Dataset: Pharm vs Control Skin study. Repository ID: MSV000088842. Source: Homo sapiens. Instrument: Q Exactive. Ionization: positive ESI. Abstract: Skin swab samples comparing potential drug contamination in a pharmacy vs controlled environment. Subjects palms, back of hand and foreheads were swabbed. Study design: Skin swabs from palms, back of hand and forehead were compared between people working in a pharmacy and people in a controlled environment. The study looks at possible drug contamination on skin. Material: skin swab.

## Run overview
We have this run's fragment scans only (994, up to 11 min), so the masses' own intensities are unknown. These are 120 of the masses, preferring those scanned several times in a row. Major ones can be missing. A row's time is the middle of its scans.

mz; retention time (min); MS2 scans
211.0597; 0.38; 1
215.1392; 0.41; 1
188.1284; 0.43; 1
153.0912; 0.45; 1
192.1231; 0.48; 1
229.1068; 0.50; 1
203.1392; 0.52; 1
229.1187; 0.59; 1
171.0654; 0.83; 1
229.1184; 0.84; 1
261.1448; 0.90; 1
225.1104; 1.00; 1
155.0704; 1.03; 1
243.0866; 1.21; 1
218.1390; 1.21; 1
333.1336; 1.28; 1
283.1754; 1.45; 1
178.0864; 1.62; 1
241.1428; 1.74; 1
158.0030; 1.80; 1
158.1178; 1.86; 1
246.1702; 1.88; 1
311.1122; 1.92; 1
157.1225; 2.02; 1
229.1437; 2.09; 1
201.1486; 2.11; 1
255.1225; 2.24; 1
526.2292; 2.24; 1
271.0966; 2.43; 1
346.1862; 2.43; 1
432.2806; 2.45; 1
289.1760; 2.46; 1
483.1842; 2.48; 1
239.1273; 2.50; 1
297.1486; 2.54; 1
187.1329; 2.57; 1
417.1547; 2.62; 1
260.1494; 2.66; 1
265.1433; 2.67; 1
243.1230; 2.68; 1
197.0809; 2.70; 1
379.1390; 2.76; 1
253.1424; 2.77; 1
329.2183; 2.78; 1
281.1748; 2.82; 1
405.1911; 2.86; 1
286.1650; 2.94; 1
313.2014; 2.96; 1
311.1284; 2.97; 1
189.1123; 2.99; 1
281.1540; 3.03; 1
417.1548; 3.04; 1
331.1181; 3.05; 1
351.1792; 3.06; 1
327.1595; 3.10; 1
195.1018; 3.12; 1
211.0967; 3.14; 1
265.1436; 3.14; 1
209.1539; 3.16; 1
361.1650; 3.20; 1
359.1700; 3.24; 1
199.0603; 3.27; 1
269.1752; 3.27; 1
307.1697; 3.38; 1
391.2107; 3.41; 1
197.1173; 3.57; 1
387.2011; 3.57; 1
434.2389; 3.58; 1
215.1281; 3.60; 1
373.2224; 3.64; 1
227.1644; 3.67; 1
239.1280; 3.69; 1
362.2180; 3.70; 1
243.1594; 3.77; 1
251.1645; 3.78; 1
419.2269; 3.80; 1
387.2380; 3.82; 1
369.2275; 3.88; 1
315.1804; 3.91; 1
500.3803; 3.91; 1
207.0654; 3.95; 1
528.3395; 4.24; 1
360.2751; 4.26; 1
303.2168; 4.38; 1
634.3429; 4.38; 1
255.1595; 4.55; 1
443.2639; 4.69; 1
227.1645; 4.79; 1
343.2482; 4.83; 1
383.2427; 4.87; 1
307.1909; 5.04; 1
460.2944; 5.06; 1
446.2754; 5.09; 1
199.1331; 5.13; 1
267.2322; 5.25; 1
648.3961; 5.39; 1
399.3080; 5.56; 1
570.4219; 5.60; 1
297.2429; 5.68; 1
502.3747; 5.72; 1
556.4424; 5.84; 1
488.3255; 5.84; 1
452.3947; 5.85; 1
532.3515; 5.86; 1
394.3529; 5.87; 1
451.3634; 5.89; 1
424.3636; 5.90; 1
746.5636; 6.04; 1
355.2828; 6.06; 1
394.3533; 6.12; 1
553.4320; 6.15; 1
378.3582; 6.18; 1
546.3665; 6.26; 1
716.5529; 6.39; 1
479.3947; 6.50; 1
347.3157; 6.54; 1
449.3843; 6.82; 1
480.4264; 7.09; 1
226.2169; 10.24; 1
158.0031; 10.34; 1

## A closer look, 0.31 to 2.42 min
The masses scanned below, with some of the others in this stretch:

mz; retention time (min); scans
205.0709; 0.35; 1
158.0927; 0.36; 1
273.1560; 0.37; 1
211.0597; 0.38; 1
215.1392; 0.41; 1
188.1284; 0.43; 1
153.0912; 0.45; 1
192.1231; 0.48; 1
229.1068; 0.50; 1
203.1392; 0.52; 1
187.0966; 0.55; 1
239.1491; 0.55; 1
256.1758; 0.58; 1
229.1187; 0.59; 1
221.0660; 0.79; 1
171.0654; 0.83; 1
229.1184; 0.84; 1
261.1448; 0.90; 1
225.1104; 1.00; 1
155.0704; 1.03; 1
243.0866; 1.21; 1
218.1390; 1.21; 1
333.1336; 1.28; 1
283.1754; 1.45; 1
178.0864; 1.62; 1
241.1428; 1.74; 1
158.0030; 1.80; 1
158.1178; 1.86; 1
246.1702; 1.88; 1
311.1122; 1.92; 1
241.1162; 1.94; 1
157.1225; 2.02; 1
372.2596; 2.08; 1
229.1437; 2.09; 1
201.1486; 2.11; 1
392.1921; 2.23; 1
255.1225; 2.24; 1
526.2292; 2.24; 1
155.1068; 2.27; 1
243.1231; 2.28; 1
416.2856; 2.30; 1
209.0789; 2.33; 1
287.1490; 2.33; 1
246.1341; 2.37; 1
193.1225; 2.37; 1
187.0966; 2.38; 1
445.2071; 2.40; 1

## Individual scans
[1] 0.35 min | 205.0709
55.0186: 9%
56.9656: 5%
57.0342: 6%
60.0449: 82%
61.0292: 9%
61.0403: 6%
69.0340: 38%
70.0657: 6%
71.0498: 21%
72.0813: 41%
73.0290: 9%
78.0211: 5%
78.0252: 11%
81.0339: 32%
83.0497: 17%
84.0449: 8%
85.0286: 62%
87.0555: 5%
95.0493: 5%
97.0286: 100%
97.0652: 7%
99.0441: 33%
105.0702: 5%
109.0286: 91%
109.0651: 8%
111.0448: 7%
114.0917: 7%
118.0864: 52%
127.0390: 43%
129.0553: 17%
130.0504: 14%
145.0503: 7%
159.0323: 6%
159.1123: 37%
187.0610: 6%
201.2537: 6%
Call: The ion is C8H13O6+.
Fragment ions:
55.0186 = C3H3O+
57.0342 = C3H5O+
61.0292 = C2H5O2+
69.0340 = C4H5O+
71.0498 = C4H7O+
73.0290 = C3H5O2+
81.0339 = C5H5O+
83.0497 = C5H7O+
85.0286 = C4H5O2+
95.0493 = C6H7O+
97.0286 = C5H5O2+
97.0652 = C6H9O+
99.0441 = C5H7O2+
109.0286 = C6H5O2+
109.0651 = C7H9O+ loss of CH4O5
111.0448 = C6H7O2+ loss of C2H6O4
127.0390 = C6H7O3+ loss of C2H6O3
129.0553 = C6H9O3+ loss of C2H4O3
145.0503 = C6H9O4+ loss of C2H4O2
187.0610 = C8H11O5+ loss of H2O

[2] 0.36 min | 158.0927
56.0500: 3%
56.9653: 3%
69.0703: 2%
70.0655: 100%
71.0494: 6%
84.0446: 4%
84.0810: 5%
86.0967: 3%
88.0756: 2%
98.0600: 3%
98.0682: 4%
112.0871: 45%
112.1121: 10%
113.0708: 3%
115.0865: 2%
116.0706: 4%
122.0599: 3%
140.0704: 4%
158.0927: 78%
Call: The ion is C6H12N3O2+. Likely class: Carboxylic acids and derivatives.
Fragment ions:
70.0655 = C4H8N+ loss of C2H4N2O2
71.0494 = C4H7O+ loss of C2H5N3O
84.0446 = C4H6NO+ loss of C2H6N2O
84.0810 = C5H10N+ loss of CH2N2O2
112.0871 = C5H10N3+ loss of CH2O2
116.0706 = C5H10NO2+ loss of CH2N2
158.0927 = precursor

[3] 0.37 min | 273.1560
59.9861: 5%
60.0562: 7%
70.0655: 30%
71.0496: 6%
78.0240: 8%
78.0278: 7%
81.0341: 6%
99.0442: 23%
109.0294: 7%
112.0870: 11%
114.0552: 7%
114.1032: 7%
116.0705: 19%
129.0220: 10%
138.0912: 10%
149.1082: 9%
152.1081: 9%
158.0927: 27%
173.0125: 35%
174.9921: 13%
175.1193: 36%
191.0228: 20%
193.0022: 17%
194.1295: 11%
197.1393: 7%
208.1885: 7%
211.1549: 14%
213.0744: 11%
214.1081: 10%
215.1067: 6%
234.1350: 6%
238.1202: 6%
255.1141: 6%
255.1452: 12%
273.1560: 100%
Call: Ion C11H21N4O4+, likely [M+H]+ of C11H20N4O4; structure open. Likely class: Carboxylic acids and derivatives.
Fragment ions:
70.0655 = C4H8N+
71.0496 = C4H7O+
81.0341 = C5H5O+
99.0442 = C5H7O2+
109.0294 = C6H5O2+
112.0870 = C5H10N3+
114.0552 = C5H8NO2+
114.1032 = C5H12N3+
116.0705 = C5H10NO2+
138.0912 = C8H12NO+
149.1082 = C9H13N2+
152.1081 = C9H14NO+
158.0927 = C6H12N3O2+
175.1193 = C6H15N4O2+ loss of C5H6O2
194.1295 = C10H16N3O+ loss of CH5NO3
197.1393 = C9H17N4O+ loss of C2H4O3
211.1549 = C10H19N4O+ loss of CH2O3
213.0744 = C8H11N3O4+•
214.1081 = C10H16NO4+ loss of CH5N3
255.1452 = C11H19N4O3+ loss of H2O
273.1560 = precursor
Candidates for C11H20N4O4 [M+H]+, with the chance of each:
CC(=O)CCC(=O)NC(CCCNC(=N)N)C(=O)O (in silico) 12%
not listed 88%

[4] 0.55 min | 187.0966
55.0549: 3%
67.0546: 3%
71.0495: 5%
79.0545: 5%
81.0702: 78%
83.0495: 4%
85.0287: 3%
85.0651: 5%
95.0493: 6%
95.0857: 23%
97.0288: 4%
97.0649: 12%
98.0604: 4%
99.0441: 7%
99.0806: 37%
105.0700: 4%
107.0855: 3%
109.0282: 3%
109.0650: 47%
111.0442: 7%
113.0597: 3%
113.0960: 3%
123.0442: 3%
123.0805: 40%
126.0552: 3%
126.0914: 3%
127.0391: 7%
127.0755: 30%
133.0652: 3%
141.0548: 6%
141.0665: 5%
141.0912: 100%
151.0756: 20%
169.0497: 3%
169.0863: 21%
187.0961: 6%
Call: Level 3: related to the [M+H-H2O]+ ion of Sebacic acid, O=C(O)CCCCCCCCC(=O)O, with +O -CH2 (+1.9793 Da). Ion formula C9H15O4+. The formula is firmer than the structure.
Fragment ions:
67.0546 = C5H7+
71.0495 = C4H7O+
79.0545 = C6H7+
81.0702 = C6H9+
83.0495 = C5H7O+
85.0287 = C4H5O2+
85.0651 = C5H9O+
95.0493 = C6H7O+ loss of C3H8O3
95.0857 = C7H11+ loss of C2H4O4
97.0649 = C6H9O+ loss of C3H6O3
99.0441 = C5H7O2+ loss of C4H8O2
99.0806 = C6H11O+ loss of C3H4O3
107.0855 = C8H11+ loss of CH4O4
109.0650 = C7H9O+ loss of C2H6O3
113.0960 = C7H13O+ loss of C2H2O3
123.0805 = C8H11O+ loss of CH2O2 + H2O
133.0652 = C9H9O+ loss of 3 H2O
141.0548 = C7H9O3+ loss of C2H6O
141.0912 = C8H13O2+ loss of CH2O2
151.0756 = C9H11O2+ loss of 2 H2O
169.0863 = C9H13O3+ loss of H2O
187.0961 = precursor

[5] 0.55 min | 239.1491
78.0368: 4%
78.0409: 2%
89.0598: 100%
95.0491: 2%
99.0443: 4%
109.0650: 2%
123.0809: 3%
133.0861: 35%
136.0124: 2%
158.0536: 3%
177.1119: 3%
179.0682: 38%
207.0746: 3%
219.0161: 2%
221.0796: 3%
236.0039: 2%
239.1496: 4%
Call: The ion is C10H23O6+. May be an in-source fragment.
Fragment ions:
89.0598 = C4H9O2+
99.0443 = C5H7O2+
133.0861 = C6H13O3+
239.1496 = precursor

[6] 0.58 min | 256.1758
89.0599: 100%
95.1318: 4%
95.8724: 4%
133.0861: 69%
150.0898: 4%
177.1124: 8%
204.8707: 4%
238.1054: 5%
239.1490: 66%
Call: pentaethylene glycol, OCCOCCOCCOCCOCCO; C10H22O6, [M+NH4]+. No standard was run. Likely class: Organooxygen compounds.
Fragment ions:
89.0599 = C4H9O2+ from *CCOCCO
133.0861 = C6H13O3+ from *CCOCCOCCO
177.1124 = C8H17O4+ from *CCOCCOCCOCCO
239.1490 = C10H23O6+ loss of NH3
Candidates for C10H22O6 [M+NH4]+, with the chance of each:
pentaethylene glycol, OCCOCCOCCOCCOCCO 91%
not listed 9%

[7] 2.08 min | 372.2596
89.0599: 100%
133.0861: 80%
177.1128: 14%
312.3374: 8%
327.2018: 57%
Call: Ion C16H38NO8+, likely [M+NH4]+ of C16H34O8; structure open. Likely class: Organooxygen compounds.
Fragment ions:
89.0599 = C4H9O2+
133.0861 = C6H13O3+
177.1128 = C8H17O4+
327.2018 = C14H31O8+ loss of C2H7N
Candidates for C16H34O8 [M+NH4]+, with the chance of each:
CCOCCOCCOCCOCCOCCOCCOCCO 48%
not listed 52%

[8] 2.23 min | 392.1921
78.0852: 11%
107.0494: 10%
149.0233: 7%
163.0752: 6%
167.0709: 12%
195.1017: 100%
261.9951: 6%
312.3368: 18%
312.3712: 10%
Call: Ion C17H30NO9+, likely [M+NH4]+ of C17H26O9; structure open.
Fragment ions:
107.0494 = C7H7O+
149.0233 = C8H5O3+
163.0752 = C10H11O2+
167.0709 = C9H11O3+
195.1017 = C11H15O3+

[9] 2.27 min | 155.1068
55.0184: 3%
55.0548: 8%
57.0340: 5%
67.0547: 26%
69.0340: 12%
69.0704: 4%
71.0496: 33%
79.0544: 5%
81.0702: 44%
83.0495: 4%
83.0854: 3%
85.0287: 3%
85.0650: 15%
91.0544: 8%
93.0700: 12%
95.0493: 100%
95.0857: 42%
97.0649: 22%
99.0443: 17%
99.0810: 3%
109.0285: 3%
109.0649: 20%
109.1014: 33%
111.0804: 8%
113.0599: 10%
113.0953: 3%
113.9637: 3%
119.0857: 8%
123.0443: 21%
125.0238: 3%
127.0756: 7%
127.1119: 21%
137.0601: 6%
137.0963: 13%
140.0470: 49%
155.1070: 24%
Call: Ion C9H15O2+, likely [M+H]+ of C9H14O2; structure open.
Fragment ions:
55.0548 = C4H7+
57.0340 = C3H5O+ loss of C6H10O
67.0547 = C5H7+ loss of C4H8O2
69.0340 = C4H5O+ loss of C5H10O
69.0704 = C5H9+ loss of C4H6O2
71.0496 = C4H7O+ loss of C5H8O
79.0544 = C6H7+ loss of C3H8O2
81.0702 = C6H9+ loss of C3H6O2
85.0650 = C5H9O+ loss of C4H6O
91.0544 = C7H7+
93.0700 = C7H9+ loss of C2H6O2
95.0493 = C6H7O+ loss of C3H8O
95.0857 = C7H11+ loss of C2H4O2
97.0649 = C6H9O+ loss of C3H6O
99.0443 = C5H7O2+ loss of C4H8
109.0649 = C7H9O+ loss of C2H6O
109.1014 = C8H13+ loss of CH2O2
111.0804 = C7H11O+ loss of C2H4O
113.0599 = C6H9O2+ loss of C3H6
119.0857 = C9H11+ loss of 2 H2O
127.0756 = C7H11O2+ loss of C2H4
127.1119 = C8H15O+ loss of CO
137.0963 = C9H13O+ loss of H2O
155.1070 = precursor

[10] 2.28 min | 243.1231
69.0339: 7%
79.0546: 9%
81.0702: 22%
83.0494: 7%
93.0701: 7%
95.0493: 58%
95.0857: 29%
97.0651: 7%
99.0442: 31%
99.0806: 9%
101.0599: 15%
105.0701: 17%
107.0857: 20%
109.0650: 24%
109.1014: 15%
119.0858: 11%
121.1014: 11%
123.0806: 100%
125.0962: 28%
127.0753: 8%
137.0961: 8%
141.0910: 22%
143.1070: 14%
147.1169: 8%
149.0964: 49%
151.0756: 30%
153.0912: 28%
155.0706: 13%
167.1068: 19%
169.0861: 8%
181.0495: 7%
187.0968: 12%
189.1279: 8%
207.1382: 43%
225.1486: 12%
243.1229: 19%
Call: Ion C12H19O5+, likely [M+H]+ of C12H18O5; structure open.
Fragment ions:
69.0339 = C4H5O+
79.0546 = C6H7+
81.0702 = C6H9+
83.0494 = C5H7O+
93.0701 = C7H9+
95.0493 = C6H7O+
95.0857 = C7H11+
97.0651 = C6H9O+
99.0442 = C5H7O2+
99.0806 = C6H11O+
101.0599 = C5H9O2+
105.0701 = C8H9+
107.0857 = C8H11+
109.0650 = C7H9O+
109.1014 = C8H13+
119.0858 = C9H11+
121.1014 = C9H13+
123.0806 = C8H11O+
125.0962 = C8H13O+
127.0753 = C7H11O2+
137.0961 = C9H13O+
141.0910 = C8H13O2+
143.1070 = C8H15O2+
147.1169 = C11H15+ loss of CH4O5
149.0964 = C10H13O+ loss of C2H6O4
151.0756 = C9H11O2+ loss of C3H8O3
153.0912 = C9H13O2+ loss of C3H6O3
155.0706 = C8H11O3+ loss of C4H8O2
167.1068 = C10H15O2+ loss of C2H4O3
169.0861 = C9H13O3+ loss of C3H6O2
181.0495 = C9H9O4+
187.0968 = C9H15O4+ loss of C3H4O
243.1229 = precursor

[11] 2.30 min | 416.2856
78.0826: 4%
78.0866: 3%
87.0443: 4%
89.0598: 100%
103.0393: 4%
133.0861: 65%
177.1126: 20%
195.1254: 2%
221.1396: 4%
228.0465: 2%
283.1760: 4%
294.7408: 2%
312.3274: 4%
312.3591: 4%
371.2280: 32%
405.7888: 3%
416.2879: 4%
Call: Ion C18H42NO9+, likely [M+NH4]+ of C18H38O9; structure open. Likely class: Organooxygen compounds.
Fragment ions:
87.0443 = C4H7O2+
89.0598 = C4H9O2+
133.0861 = C6H13O3+
177.1126 = C8H17O4+
221.1396 = C10H21O5+
371.2280 = C16H35O9+ loss of C2H7N
416.2879 = precursor
Candidates for C18H38O9 [M+NH4]+, with the chance of each:
3,6,9,12,15,18,21,24-octaoxahexacosan-1-ol, CCOCCOCCOCCOCCOCCOCCOCCOCCO 41%
not listed 59%

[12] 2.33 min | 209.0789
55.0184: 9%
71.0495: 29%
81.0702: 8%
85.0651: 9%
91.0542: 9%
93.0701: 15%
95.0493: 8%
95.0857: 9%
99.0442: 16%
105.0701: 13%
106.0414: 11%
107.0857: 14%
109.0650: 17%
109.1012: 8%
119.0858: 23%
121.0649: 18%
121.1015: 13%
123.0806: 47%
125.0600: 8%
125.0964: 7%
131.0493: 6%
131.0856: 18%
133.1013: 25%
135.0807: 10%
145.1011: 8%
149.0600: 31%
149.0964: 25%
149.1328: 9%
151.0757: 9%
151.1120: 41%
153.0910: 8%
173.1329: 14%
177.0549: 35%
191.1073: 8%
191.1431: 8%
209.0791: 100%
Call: Ion C9H14NaO4+, likely [M+Na]+ of C9H14O4; structure open. This ion alone may not settle the call.
Fragment ions:
55.0184 = C3H3O+
71.0495 = C4H7O+
81.0702 = C6H9+
85.0651 = C5H9O+
91.0542 = C7H7+
93.0701 = C7H9+
95.0493 = C6H7O+
95.0857 = C7H11+
99.0442 = C5H7O2+
105.0701 = C8H9+
106.0414 = C7H6O+•
107.0857 = C8H11+
109.0650 = C7H9O+
121.0649 = C8H9O+
123.0806 = C8H11O+ loss of CH3NaO3
125.0600 = C7H9O2+ loss of C2H5NaO2
125.0964 = C8H13O+ loss of CHNaO3
131.0493 = C9H7O+
135.0807 = C9H11O+
149.0600 = C9H9O2+
151.0757 = C9H11O2+
209.0791 = precursor

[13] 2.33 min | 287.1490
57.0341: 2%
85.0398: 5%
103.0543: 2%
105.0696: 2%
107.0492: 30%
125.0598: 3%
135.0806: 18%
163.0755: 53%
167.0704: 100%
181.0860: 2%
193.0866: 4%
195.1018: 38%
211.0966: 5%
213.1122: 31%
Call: [M+H]+ of C14H22O6; best candidate, uncertain: COc1cc(CCCO)cc(OC)c1OC(CO)CO. Likely class: Benzene and substituted derivatives.
Fragment ions:
107.0492 = C7H7O+
135.0806 = C9H11O+
167.0704 = C9H11O3+
193.0866 = C11H13O3+
195.1018 = C11H15O3+ loss of C3H8O3
211.0966 = C11H15O4+ loss of C3H8O2
213.1122 = C11H17O4+ loss of C3H6O2
Candidates for C14H22O6 [M+H]+, with the chance of each:
COc1cc(CCCO)cc(OC)c1OC(CO)CO 67%
not listed 33%

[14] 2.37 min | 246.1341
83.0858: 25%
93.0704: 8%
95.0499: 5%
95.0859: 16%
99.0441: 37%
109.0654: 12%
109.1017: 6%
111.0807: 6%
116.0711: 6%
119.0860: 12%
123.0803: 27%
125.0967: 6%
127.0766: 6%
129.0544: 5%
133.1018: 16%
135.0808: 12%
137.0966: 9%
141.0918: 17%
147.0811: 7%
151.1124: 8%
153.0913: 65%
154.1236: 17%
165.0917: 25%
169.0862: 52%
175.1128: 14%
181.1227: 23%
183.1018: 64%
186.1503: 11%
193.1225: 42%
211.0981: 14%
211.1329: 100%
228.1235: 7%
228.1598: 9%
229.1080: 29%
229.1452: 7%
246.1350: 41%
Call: Ion C11H20NO5+, likely [M+NH4]+ of C11H16O5; structure open.
Fragment ions:
83.0858 = C6H11+
93.0704 = C7H9+
95.0499 = C6H7O+
95.0859 = C7H11+
99.0441 = C5H7O2+
109.0654 = C7H9O+
109.1017 = C8H13+
111.0807 = C7H11O+
119.0860 = C9H11+
123.0803 = C8H11O+
125.0967 = C8H13O+
129.0544 = C6H9O3+
133.1018 = C10H13+
135.0808 = C9H11O+
137.0966 = C9H13O+
141.0918 = C8H13O2+
147.0811 = C10H11O+
151.1124 = C10H15O+ loss of CH5NO4
153.0913 = C9H13O2+ loss of C2H7NO3
154.1236 = C9H16NO+ loss of C2H4O4
165.0917 = C10H13O2+
169.0862 = C9H13O3+ loss of C2H7NO2
183.1018 = C10H15O3+ loss of CH5NO2
228.1235 = C11H18NO4+ loss of H2O
229.1080 = C11H17O5+ loss of NH3
246.1350 = precursor

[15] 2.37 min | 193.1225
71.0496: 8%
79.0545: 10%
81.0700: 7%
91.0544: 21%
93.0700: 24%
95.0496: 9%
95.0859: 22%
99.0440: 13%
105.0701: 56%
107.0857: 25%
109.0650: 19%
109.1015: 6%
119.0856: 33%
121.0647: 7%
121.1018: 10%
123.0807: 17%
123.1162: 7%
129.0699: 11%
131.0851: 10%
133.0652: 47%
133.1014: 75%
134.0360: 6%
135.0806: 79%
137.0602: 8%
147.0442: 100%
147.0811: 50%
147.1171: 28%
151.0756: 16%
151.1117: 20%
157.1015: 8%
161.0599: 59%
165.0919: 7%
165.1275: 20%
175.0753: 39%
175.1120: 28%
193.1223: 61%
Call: The ion is C12H17O2+.
Fragment ions:
71.0496 = C4H7O+
79.0545 = C6H7+
81.0700 = C6H9+
91.0544 = C7H7+
93.0700 = C7H9+
95.0496 = C6H7O+ loss of C6H10O
95.0859 = C7H11+ loss of C5H6O2
99.0440 = C5H7O2+ loss of C7H10
105.0701 = C8H9+ loss of C4H8O2
107.0857 = C8H11+ loss of C4H6O2
109.0650 = C7H9O+ loss of C5H8O
109.1015 = C8H13+ loss of C4H4O2
119.0856 = C9H11+ loss of C3H6O2
121.0647 = C8H9O+ loss of C4H8O
121.1018 = C9H13+ loss of C3H4O2
123.0807 = C8H11O+ loss of C4H6O
123.1162 = C9H15+ loss of C3H2O2
129.0699 = C10H9+
131.0851 = C10H11+ loss of C2H6O2
133.0652 = C9H9O+ loss of C3H8O
133.1014 = C10H13+ loss of C2H4O2
135.0806 = C9H11O+ loss of C3H6O
137.0602 = C8H9O2+ loss of C4H8
147.0811 = C10H11O+ loss of C2H6O
147.1171 = C11H15+ loss of CH2O2
151.0756 = C9H11O2+ loss of C3H6
151.1117 = C10H15O+ loss of C2H2O
157.1015 = C12H13+ loss of 2 H2O
165.0919 = C10H13O2+ loss of C2H4
165.1275 = C11H17O+ loss of CO
175.1120 = C12H15O+ loss of H2O
193.1223 = precursor
Candidates for C12H18O3 [M+H-H2O]+, with the chance of each:
Jasmonic acid, CCC=CCC1C(=O)CCC1CC(=O)O 11%
not listed 89%

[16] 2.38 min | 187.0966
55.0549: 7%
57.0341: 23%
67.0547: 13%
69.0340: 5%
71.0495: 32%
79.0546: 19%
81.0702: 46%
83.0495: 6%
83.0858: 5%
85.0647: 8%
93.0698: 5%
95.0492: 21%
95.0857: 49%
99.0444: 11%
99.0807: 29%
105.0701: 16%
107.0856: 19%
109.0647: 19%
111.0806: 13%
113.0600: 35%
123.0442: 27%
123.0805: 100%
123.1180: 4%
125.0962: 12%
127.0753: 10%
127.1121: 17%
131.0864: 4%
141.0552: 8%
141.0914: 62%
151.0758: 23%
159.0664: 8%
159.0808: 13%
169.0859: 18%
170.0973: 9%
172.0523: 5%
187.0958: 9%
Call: Comes out with scan 12, and the two masses fit one molecule, C9H14O4, as [M+Na]+ there and [M+H]+ here. So this ion is probably C9H15O4+.
Fragment ions:
67.0547 = C5H7+
71.0495 = C4H7O+
79.0546 = C6H7+
81.0702 = C6H9+
83.0858 = C6H11+
93.0698 = C7H9+ loss of C2H6O4
95.0492 = C6H7O+ loss of C3H8O3
95.0857 = C7H11+ loss of C2H4O4
99.0807 = C6H11O+ loss of C3H4O3
109.0647 = C7H9O+ loss of C2H6O3
111.0806 = C7H11O+ loss of C2H4O3
113.0600 = C6H9O2+ loss of C3H6O2
123.0442 = C7H7O2+
123.0805 = C8H11O+ loss of CH2O2 + H2O
127.0753 = C7H11O2+ loss of C2H4O2
141.0914 = C8H13O2+ loss of CH2O2
151.0758 = C9H11O2+ loss of 2 H2O
169.0859 = C9H13O3+ loss of H2O
187.0958 = precursor

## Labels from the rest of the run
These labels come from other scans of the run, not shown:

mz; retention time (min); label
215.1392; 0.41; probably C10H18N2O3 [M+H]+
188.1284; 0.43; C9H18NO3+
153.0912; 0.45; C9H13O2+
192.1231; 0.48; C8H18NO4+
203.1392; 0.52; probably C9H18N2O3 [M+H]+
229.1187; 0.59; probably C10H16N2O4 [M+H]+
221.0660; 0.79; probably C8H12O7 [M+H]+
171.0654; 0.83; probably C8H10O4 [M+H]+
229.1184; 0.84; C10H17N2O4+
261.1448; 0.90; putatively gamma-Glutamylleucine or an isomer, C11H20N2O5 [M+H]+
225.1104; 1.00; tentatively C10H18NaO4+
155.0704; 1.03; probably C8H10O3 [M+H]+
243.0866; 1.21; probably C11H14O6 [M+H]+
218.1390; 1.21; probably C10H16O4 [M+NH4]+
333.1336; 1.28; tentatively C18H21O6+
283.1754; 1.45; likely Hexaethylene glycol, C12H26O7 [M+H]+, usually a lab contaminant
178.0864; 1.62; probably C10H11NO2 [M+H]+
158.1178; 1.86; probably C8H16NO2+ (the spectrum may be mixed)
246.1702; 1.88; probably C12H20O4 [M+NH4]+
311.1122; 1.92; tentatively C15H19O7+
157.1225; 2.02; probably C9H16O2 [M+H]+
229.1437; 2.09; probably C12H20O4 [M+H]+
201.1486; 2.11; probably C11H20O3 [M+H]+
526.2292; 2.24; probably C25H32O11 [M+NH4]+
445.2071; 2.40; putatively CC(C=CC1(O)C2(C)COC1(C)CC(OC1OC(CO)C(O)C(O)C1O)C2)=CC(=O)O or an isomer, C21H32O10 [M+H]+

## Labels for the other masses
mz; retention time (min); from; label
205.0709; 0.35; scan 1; C8H13O6+
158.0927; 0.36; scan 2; C6H12N3O2+
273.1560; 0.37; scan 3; probably C11H20N4O4 [M+H]+
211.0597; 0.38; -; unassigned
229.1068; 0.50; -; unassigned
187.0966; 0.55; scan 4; C9H15O4+
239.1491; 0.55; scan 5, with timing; probably [M+H]+ of the molecule that gives 256.1758 (pentaethylene glycol), usually a lab contaminant
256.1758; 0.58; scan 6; pentaethylene glycol, C10H22O6 [M+NH4]+, usually a lab contaminant
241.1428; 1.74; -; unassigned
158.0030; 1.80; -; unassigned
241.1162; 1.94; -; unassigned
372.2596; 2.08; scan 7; probably C16H34O8 [M+NH4]+
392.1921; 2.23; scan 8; probably C17H26O9 [M+NH4]+
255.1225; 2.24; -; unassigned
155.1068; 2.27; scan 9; probably C9H14O2 [M+H]+
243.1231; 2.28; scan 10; probably C12H18O5 [M+H]+
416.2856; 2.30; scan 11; probably C18H38O9 [M+NH4]+
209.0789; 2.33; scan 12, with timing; probably [M+Na]+ of the molecule that gives 187.0966 (C9H14O4)
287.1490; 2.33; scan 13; tentatively COc1cc(CCCO)cc(OC)c1OC(CO)CO, C14H22O6 [M+H]+
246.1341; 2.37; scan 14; probably C11H16O5 [M+NH4]+
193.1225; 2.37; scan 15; C12H17O2+
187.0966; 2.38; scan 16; probably C9H14O4 [M+H]+

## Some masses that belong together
- At 0.58 min, 2 masses probably come from one molecule, pentaethylene glycol (C10H22O6), usually a lab contaminant: 256.1758 [M+NH4]+ and 239.1491 [M+H]+.
- At 2.38 min, 2 masses probably come from one molecule, C9H14O4: 187.0966 [M+H]+ and 209.0789 [M+Na]+.